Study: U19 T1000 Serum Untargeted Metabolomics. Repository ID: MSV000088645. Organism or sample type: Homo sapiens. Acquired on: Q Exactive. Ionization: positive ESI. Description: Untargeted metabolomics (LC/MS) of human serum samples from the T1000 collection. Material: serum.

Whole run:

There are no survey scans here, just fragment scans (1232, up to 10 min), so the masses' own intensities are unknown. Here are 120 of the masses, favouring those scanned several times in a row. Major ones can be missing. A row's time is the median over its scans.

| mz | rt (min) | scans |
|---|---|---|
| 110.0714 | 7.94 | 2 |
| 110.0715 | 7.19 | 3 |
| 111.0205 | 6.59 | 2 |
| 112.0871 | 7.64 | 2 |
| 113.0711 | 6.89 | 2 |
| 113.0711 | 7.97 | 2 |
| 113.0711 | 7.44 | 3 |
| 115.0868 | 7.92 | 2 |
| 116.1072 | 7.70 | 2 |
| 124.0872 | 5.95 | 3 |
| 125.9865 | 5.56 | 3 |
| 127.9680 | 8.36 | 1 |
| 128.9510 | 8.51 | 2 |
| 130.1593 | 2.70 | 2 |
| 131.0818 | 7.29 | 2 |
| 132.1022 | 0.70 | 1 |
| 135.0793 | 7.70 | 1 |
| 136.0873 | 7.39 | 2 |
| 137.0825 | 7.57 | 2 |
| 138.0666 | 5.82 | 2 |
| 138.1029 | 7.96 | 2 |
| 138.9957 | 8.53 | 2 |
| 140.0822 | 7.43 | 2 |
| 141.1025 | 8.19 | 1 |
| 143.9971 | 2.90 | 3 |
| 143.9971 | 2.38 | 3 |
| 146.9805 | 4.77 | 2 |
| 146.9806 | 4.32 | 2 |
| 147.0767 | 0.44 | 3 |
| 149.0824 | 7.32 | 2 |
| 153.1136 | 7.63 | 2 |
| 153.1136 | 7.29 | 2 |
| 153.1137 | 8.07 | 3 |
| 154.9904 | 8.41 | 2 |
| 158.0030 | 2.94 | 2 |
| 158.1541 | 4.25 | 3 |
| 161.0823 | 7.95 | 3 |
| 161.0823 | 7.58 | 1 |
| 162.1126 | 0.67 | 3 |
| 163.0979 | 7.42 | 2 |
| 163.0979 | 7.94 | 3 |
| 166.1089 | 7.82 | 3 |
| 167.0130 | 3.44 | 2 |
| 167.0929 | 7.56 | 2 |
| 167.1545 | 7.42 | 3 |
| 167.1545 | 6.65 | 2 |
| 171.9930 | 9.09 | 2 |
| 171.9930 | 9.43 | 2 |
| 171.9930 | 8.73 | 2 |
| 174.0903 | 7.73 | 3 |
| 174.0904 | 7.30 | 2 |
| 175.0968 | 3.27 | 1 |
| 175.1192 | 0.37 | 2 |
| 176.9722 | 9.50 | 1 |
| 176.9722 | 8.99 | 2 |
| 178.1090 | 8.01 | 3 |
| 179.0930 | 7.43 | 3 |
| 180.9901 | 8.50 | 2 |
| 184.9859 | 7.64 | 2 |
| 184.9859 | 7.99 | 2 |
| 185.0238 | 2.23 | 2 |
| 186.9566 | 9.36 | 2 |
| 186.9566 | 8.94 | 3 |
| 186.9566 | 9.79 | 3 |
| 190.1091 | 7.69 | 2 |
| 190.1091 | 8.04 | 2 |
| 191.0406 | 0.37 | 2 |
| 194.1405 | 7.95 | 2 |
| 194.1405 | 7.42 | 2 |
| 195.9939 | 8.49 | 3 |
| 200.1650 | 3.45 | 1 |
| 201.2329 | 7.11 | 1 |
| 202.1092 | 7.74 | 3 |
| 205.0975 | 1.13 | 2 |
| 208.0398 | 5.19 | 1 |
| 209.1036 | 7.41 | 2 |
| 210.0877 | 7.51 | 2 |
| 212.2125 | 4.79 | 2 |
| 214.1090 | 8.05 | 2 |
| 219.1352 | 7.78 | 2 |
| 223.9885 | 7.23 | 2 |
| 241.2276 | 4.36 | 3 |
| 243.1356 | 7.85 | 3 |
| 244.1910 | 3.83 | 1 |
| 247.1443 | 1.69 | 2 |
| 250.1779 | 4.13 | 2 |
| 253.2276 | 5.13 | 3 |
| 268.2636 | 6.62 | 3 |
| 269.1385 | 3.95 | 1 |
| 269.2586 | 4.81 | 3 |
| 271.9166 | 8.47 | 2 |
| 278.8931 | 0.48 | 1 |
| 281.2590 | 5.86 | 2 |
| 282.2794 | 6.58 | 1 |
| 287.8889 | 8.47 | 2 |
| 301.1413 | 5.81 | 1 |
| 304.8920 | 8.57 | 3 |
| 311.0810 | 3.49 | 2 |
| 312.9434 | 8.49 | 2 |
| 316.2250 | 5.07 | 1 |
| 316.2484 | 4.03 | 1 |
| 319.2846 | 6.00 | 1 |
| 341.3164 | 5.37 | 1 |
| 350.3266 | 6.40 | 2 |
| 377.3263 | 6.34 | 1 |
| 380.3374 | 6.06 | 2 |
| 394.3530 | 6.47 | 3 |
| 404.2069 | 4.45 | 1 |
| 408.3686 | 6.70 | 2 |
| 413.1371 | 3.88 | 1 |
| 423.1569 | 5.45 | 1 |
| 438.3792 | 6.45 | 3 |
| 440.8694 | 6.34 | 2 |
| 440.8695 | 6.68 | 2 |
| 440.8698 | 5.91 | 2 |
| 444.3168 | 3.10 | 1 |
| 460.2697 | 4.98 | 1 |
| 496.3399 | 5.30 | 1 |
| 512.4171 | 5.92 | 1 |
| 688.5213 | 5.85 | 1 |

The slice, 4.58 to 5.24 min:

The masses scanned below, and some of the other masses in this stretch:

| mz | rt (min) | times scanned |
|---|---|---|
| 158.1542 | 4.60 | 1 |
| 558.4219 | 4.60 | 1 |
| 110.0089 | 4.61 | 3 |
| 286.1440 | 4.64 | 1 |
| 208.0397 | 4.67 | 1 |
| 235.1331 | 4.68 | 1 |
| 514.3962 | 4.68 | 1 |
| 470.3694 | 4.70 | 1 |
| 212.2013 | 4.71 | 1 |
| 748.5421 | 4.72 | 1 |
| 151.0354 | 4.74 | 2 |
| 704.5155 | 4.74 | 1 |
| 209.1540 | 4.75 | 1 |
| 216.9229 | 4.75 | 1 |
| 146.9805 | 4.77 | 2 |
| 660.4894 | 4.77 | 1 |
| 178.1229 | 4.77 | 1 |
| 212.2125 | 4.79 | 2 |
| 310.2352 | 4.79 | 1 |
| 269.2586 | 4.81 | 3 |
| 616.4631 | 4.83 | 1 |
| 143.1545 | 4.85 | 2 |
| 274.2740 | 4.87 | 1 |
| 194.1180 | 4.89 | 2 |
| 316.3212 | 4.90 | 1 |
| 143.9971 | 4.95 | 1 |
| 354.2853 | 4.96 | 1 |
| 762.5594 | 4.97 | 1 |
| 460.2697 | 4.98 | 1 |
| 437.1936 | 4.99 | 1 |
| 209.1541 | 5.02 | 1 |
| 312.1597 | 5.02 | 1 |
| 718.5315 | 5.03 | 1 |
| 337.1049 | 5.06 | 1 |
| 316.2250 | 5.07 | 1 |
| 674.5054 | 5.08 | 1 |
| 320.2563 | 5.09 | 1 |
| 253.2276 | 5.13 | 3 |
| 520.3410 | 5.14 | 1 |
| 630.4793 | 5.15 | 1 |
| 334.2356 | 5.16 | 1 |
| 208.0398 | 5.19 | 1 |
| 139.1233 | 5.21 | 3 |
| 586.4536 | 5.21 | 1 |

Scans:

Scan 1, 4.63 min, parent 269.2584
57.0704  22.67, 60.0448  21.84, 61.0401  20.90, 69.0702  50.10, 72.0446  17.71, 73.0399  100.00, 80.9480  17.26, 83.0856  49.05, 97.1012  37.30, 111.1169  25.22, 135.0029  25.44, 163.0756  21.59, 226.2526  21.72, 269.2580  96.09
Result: Mass differences fit HNCO to 226.2526. Likely formula C16H32N2O ([M+H]+, ion C16H33N2O+). Confidence 0.78.

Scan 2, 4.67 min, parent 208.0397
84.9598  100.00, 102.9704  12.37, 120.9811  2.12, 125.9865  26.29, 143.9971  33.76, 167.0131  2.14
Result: Reads as calcium adduct ion (CaC7H10N3O2+). Confidence 0.80.

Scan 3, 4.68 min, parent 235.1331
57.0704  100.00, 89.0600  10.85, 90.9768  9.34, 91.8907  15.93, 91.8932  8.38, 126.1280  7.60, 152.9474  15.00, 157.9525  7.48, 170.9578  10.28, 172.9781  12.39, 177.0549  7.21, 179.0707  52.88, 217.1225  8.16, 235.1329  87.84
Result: Mass differences fit C4H8 to 179.0707. Fragments: 217.1225 C14H17O2+, 179.0707 C10H11O3+, 177.0549 C10H9O3+, 57.0704 C4H9+. Likely formula C14H18O3 ([M+H]+, ion C14H19O3+). Confidence 0.90.

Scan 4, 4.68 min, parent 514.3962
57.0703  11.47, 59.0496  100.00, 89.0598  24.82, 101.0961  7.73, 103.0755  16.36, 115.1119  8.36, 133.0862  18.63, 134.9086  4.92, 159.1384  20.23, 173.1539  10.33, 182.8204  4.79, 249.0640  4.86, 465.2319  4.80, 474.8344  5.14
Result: Peaks explained: 159.1384 C9H19O2+, 133.0862 C6H13O3+, 103.0755 C5H11O2+, 89.0598 C4H9O2+, 59.0496 C3H7O+, 57.0703 C4H9+. Ion formula probably C25H56NO9+. Confidence 0.58.

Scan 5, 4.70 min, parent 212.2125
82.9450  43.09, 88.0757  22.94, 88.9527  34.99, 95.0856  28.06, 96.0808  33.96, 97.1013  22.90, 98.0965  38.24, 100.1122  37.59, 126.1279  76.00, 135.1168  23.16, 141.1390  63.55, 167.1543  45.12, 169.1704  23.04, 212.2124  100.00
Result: Mass differences fit C2H7N to 167.1543. Ion formula probably C12H26N3+. Confidence 0.88.

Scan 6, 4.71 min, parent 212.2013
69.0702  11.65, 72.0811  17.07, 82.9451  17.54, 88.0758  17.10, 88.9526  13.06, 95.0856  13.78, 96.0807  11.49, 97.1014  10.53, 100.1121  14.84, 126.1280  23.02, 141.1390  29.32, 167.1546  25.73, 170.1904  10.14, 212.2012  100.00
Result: Mass differences fit C2H2O to 170.1904. Likely formula C13H25NO ([M+H]+, ion C13H26NO+). Confidence 0.84.
Candidates for C13H25NO [M+H]+, with the chance of each:
N-Ethyl-4-menthane-3-carboxamide, CCNC(=O)C1CC(C)CCC1C(C)C (0.34)
N-undec-10-enylacetamide, C=CCCCCCCCCCNC(C)=O (0.04)
not listed (0.62)

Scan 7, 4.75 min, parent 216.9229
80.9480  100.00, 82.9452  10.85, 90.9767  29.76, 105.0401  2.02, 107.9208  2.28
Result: Reads as salt cluster ion (C2O2ClF3Na3+). Confidence 0.97.

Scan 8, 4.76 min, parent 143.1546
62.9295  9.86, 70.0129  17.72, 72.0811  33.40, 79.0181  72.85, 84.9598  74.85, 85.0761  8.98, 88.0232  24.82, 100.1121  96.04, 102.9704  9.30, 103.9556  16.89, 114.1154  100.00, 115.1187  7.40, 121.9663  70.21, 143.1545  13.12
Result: Assigned product ions: 100.1121 C6H14N+, 85.0761 C4H9N2+, 72.0811 C4H10N+. Likely formula C8H18N2 ([M+H]+, ion C8H19N2+). Much of the strong signal is not assigned to this ion.

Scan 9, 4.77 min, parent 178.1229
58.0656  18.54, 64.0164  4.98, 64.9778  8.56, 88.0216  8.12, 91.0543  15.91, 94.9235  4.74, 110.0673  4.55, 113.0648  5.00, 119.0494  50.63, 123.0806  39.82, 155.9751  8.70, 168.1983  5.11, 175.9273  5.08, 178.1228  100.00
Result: Mass differences fit C3H9N to 119.0494. Likely formula C11H15NO ([M+H]+, ion C11H16NO+). This scan alone may not settle the call. Confidence 0.72.

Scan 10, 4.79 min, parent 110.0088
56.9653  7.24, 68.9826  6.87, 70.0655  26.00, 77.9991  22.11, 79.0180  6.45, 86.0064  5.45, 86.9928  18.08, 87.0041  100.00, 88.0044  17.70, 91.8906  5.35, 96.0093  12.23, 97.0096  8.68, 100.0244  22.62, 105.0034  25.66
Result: Reads as magnesium adduct ion (MgC3H4NO2+). Confidence 0.94.

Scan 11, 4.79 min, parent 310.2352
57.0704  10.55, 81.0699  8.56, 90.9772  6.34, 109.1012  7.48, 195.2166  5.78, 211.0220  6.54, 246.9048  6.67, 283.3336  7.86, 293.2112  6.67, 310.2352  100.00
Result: Composition C16H33NNaO3+; not identified further. This ion alone may not settle the call.

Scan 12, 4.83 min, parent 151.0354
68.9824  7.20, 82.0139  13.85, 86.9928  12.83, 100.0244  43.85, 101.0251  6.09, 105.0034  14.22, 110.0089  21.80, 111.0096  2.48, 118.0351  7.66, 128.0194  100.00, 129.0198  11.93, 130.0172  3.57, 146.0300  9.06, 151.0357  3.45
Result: Reads as magnesium adduct ion (MgC5H7N2O2+). Confidence 0.79.

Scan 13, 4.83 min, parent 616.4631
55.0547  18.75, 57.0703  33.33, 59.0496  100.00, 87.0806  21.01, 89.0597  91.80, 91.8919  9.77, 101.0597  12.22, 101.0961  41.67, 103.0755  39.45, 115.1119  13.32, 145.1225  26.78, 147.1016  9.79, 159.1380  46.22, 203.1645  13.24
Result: [M+NH4]+ of C30H62O11; a weak lead is CCCCCCCCCCOCCOCCOCCOCCOCCOCCOCCOCCOCCOCCO or something close to it. Confidence 0.51. Class: Organooxygen compounds.

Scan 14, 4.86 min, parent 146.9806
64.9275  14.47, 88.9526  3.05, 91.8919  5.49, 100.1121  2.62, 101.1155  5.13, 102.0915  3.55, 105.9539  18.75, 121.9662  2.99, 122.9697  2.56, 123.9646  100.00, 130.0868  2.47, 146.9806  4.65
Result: Likely inorganic or metal-containing ion. Confidence 0.80.

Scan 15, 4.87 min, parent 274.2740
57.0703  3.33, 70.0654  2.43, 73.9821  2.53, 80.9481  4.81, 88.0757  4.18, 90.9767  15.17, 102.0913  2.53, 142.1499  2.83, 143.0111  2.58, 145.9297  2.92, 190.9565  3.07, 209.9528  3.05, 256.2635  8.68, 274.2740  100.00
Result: Mass differences fit H2O to 256.2635. Fragments: 256.2635 C16H34NO+, 57.0703 C4H9+. Composition C16H36NO2+; not identified further.

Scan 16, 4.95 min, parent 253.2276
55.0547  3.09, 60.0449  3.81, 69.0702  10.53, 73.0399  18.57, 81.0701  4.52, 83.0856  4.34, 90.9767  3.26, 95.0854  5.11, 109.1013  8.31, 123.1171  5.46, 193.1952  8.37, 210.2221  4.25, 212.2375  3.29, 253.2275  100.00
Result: Mass differences fit HNCO to 210.2221. Ion formula probably C15H29N2O+. Confidence 0.80.

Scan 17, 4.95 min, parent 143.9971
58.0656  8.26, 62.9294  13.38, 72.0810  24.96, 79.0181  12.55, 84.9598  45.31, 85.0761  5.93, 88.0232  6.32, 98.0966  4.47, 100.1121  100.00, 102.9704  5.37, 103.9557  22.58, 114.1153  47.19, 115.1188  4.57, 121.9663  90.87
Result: Low-mass fragments fit 79.0181 C5H3O+. No confident formula. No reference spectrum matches.

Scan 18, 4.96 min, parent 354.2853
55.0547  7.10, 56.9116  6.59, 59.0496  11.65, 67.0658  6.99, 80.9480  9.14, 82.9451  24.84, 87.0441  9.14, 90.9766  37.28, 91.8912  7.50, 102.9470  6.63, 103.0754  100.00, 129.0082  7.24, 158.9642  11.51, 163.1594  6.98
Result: Likely formula C17H36O6 ([M+NH4]+, ion C17H40NO6+). Confidence 0.79. Class: Organooxygen compounds. This scan alone may not settle the call.
Candidates for C17H36O6 [M+NH4]+, with the chance of each:
CCCCCCOCCOCCOCCOCCOCCOC (0.11)
not listed (0.89)

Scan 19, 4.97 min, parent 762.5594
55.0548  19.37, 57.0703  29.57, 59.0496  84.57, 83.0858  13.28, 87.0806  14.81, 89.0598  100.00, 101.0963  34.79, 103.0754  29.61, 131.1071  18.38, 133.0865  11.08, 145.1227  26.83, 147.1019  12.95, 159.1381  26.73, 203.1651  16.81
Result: Ion formula probably C37H80NO14+. Confidence 0.84. Class: Organooxygen compounds.

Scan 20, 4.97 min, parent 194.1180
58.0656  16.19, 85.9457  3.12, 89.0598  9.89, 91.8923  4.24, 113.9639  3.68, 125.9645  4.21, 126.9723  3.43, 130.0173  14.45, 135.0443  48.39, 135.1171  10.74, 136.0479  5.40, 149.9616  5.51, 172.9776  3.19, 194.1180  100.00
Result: Mass differences fit C3H9N to 135.0443. Ion formula probably C11H16NO2+. Confidence 0.80.

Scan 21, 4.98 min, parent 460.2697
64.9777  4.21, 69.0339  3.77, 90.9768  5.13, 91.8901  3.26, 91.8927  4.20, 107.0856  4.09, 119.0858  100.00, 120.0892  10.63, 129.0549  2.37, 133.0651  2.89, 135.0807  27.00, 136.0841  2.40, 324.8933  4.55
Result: Ion formula probably C26H38NO6+. This scan alone may not settle the call. Confidence 0.88.

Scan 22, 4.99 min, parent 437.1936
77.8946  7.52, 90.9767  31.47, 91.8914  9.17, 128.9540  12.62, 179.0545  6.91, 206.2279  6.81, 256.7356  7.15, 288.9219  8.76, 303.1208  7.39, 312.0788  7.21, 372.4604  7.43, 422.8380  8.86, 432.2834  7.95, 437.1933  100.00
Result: Ion formula probably C24H30NaO6+. This scan alone may not settle the call.

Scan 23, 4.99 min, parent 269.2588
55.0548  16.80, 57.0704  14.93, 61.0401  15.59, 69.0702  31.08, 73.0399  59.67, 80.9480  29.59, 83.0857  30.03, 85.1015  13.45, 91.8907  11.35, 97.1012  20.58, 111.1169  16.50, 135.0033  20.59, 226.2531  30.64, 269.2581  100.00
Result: Mass differences fit HNCO to 226.2531. Likely formula C16H32N2O ([M+H]+, ion C16H33N2O+). Confidence 0.75.

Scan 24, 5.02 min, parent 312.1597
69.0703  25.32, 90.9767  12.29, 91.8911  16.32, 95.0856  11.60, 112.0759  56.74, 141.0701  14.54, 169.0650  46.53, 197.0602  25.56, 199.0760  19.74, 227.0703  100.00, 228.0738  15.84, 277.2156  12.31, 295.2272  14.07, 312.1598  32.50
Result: [M+H]+ of C19H21NO3; best candidate, uncertain: Piperettine, O=C(C=CC=CC=Cc1ccc2c(c1)OCO2)N1CCCCC1. Confidence 0.69. Class: Benzodioxoles.
Candidates for C19H21NO3 [M+H]+, with the chance of each:
Piperettine, O=C(C=CC=CC=Cc1ccc2c(c1)OCO2)N1CCCCC1 (0.69)
not listed (0.31)

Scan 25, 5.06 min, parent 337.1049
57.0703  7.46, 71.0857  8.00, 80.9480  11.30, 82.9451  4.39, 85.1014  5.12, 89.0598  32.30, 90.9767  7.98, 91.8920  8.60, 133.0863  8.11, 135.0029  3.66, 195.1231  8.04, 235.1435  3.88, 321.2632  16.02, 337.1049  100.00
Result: Ion formula probably C18H18NaO5+. This ion alone may not settle the call.

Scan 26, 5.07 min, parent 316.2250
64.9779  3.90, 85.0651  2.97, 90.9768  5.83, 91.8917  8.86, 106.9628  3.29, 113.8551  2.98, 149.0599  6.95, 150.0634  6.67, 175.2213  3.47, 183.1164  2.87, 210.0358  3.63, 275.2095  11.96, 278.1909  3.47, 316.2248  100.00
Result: Composition C18H31NNaO2+; not identified further. This ion alone may not settle the call.

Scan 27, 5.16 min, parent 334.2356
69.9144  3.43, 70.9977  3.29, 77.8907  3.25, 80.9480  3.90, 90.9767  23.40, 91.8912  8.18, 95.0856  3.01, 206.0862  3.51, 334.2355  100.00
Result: Composition C18H33NNaO3+; not identified further. This ion alone may not settle the call.

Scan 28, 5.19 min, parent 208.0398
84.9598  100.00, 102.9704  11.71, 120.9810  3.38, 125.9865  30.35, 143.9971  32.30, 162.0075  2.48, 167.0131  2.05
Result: Reads as calcium adduct ion (CaC7H10N3O2+). Confidence 0.80.

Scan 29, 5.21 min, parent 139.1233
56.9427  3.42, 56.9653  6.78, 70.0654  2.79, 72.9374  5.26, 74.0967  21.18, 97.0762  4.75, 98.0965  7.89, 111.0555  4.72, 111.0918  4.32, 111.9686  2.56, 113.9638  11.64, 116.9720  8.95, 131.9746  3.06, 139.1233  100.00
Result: Mass differences fit C2H4 to 111.0918, C3H6 to 97.0762. Ion formula probably C8H15N2+. This scan alone may not settle the call.

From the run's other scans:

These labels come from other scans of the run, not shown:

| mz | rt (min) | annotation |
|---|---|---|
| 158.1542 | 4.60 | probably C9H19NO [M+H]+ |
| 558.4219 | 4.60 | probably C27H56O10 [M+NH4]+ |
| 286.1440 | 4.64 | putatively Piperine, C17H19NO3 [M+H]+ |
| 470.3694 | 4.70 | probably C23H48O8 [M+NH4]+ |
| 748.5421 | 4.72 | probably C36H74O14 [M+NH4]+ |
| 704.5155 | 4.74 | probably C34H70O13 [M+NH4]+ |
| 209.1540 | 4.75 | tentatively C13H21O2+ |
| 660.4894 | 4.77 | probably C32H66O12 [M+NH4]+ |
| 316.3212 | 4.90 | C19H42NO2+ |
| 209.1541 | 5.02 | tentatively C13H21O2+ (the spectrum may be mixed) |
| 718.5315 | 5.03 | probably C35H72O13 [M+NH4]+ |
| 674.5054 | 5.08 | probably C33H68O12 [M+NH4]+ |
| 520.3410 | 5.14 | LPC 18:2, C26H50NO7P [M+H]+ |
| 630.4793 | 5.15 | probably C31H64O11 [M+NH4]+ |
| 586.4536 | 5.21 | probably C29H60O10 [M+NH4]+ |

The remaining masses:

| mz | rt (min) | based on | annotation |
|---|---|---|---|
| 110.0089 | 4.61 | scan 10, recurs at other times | probably a magnesium adduct ion (perhaps background, or a peak's tail) |
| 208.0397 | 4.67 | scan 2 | probably a calcium adduct ion |
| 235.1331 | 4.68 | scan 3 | probably C14H18O3 [M+H]+ |
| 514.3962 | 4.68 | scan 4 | tentatively C25H56NO9+ |
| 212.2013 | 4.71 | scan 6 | probably C13H25NO [M+H]+ |
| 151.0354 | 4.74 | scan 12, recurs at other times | probably a magnesium adduct ion (perhaps background, or a peak's tail) |
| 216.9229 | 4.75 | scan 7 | probably a salt cluster ion |
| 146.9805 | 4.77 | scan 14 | probably an inorganic or metal-containing ion |
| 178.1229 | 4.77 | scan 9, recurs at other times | probably C11H15NO [M+H]+ (perhaps background, or a peak's tail) |
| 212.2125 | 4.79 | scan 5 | tentatively C12H26N3+ |
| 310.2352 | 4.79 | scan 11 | probably C16H33NNaO3+ |
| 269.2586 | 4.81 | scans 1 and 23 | probably C16H32N2O [M+H]+ |
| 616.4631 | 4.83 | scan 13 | tentatively CCCCCCCCCCOCCOCCOCCOCCOCCOCCOCCOCCOCCOCCO or an isomer, C30H62O11 [M+NH4]+, usually a lab contaminant |
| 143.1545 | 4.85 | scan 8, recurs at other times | probably C8H18N2 [M+H]+ (the spectrum may be mixed) (perhaps background, or a peak's tail) |
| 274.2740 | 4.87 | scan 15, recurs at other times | probably C16H36NO2+ (perhaps background, or a peak's tail) |
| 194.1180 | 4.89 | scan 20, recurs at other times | tentatively C11H16NO2+ (perhaps background, or a peak's tail) |
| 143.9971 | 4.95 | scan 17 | no label |
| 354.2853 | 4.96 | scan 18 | probably C17H36O6 [M+NH4]+ |
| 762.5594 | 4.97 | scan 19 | tentatively C37H80NO14+ |
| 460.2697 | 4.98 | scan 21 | tentatively C26H38NO6+ |
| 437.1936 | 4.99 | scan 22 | tentatively C24H30NaO6+ |
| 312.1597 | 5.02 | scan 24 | tentatively Piperettine, C19H21NO3 [M+H]+ |
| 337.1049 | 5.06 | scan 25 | tentatively C18H18NaO5+ |
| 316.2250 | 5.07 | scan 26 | probably C18H31NNaO2+ |
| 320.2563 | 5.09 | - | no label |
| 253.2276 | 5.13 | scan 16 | tentatively C15H29N2O+ |
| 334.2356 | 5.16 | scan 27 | probably C18H33NNaO3+ |
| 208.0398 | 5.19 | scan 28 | probably a calcium adduct ion |
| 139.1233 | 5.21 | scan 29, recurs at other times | tentatively C8H15N2+ (perhaps background, or a peak's tail) |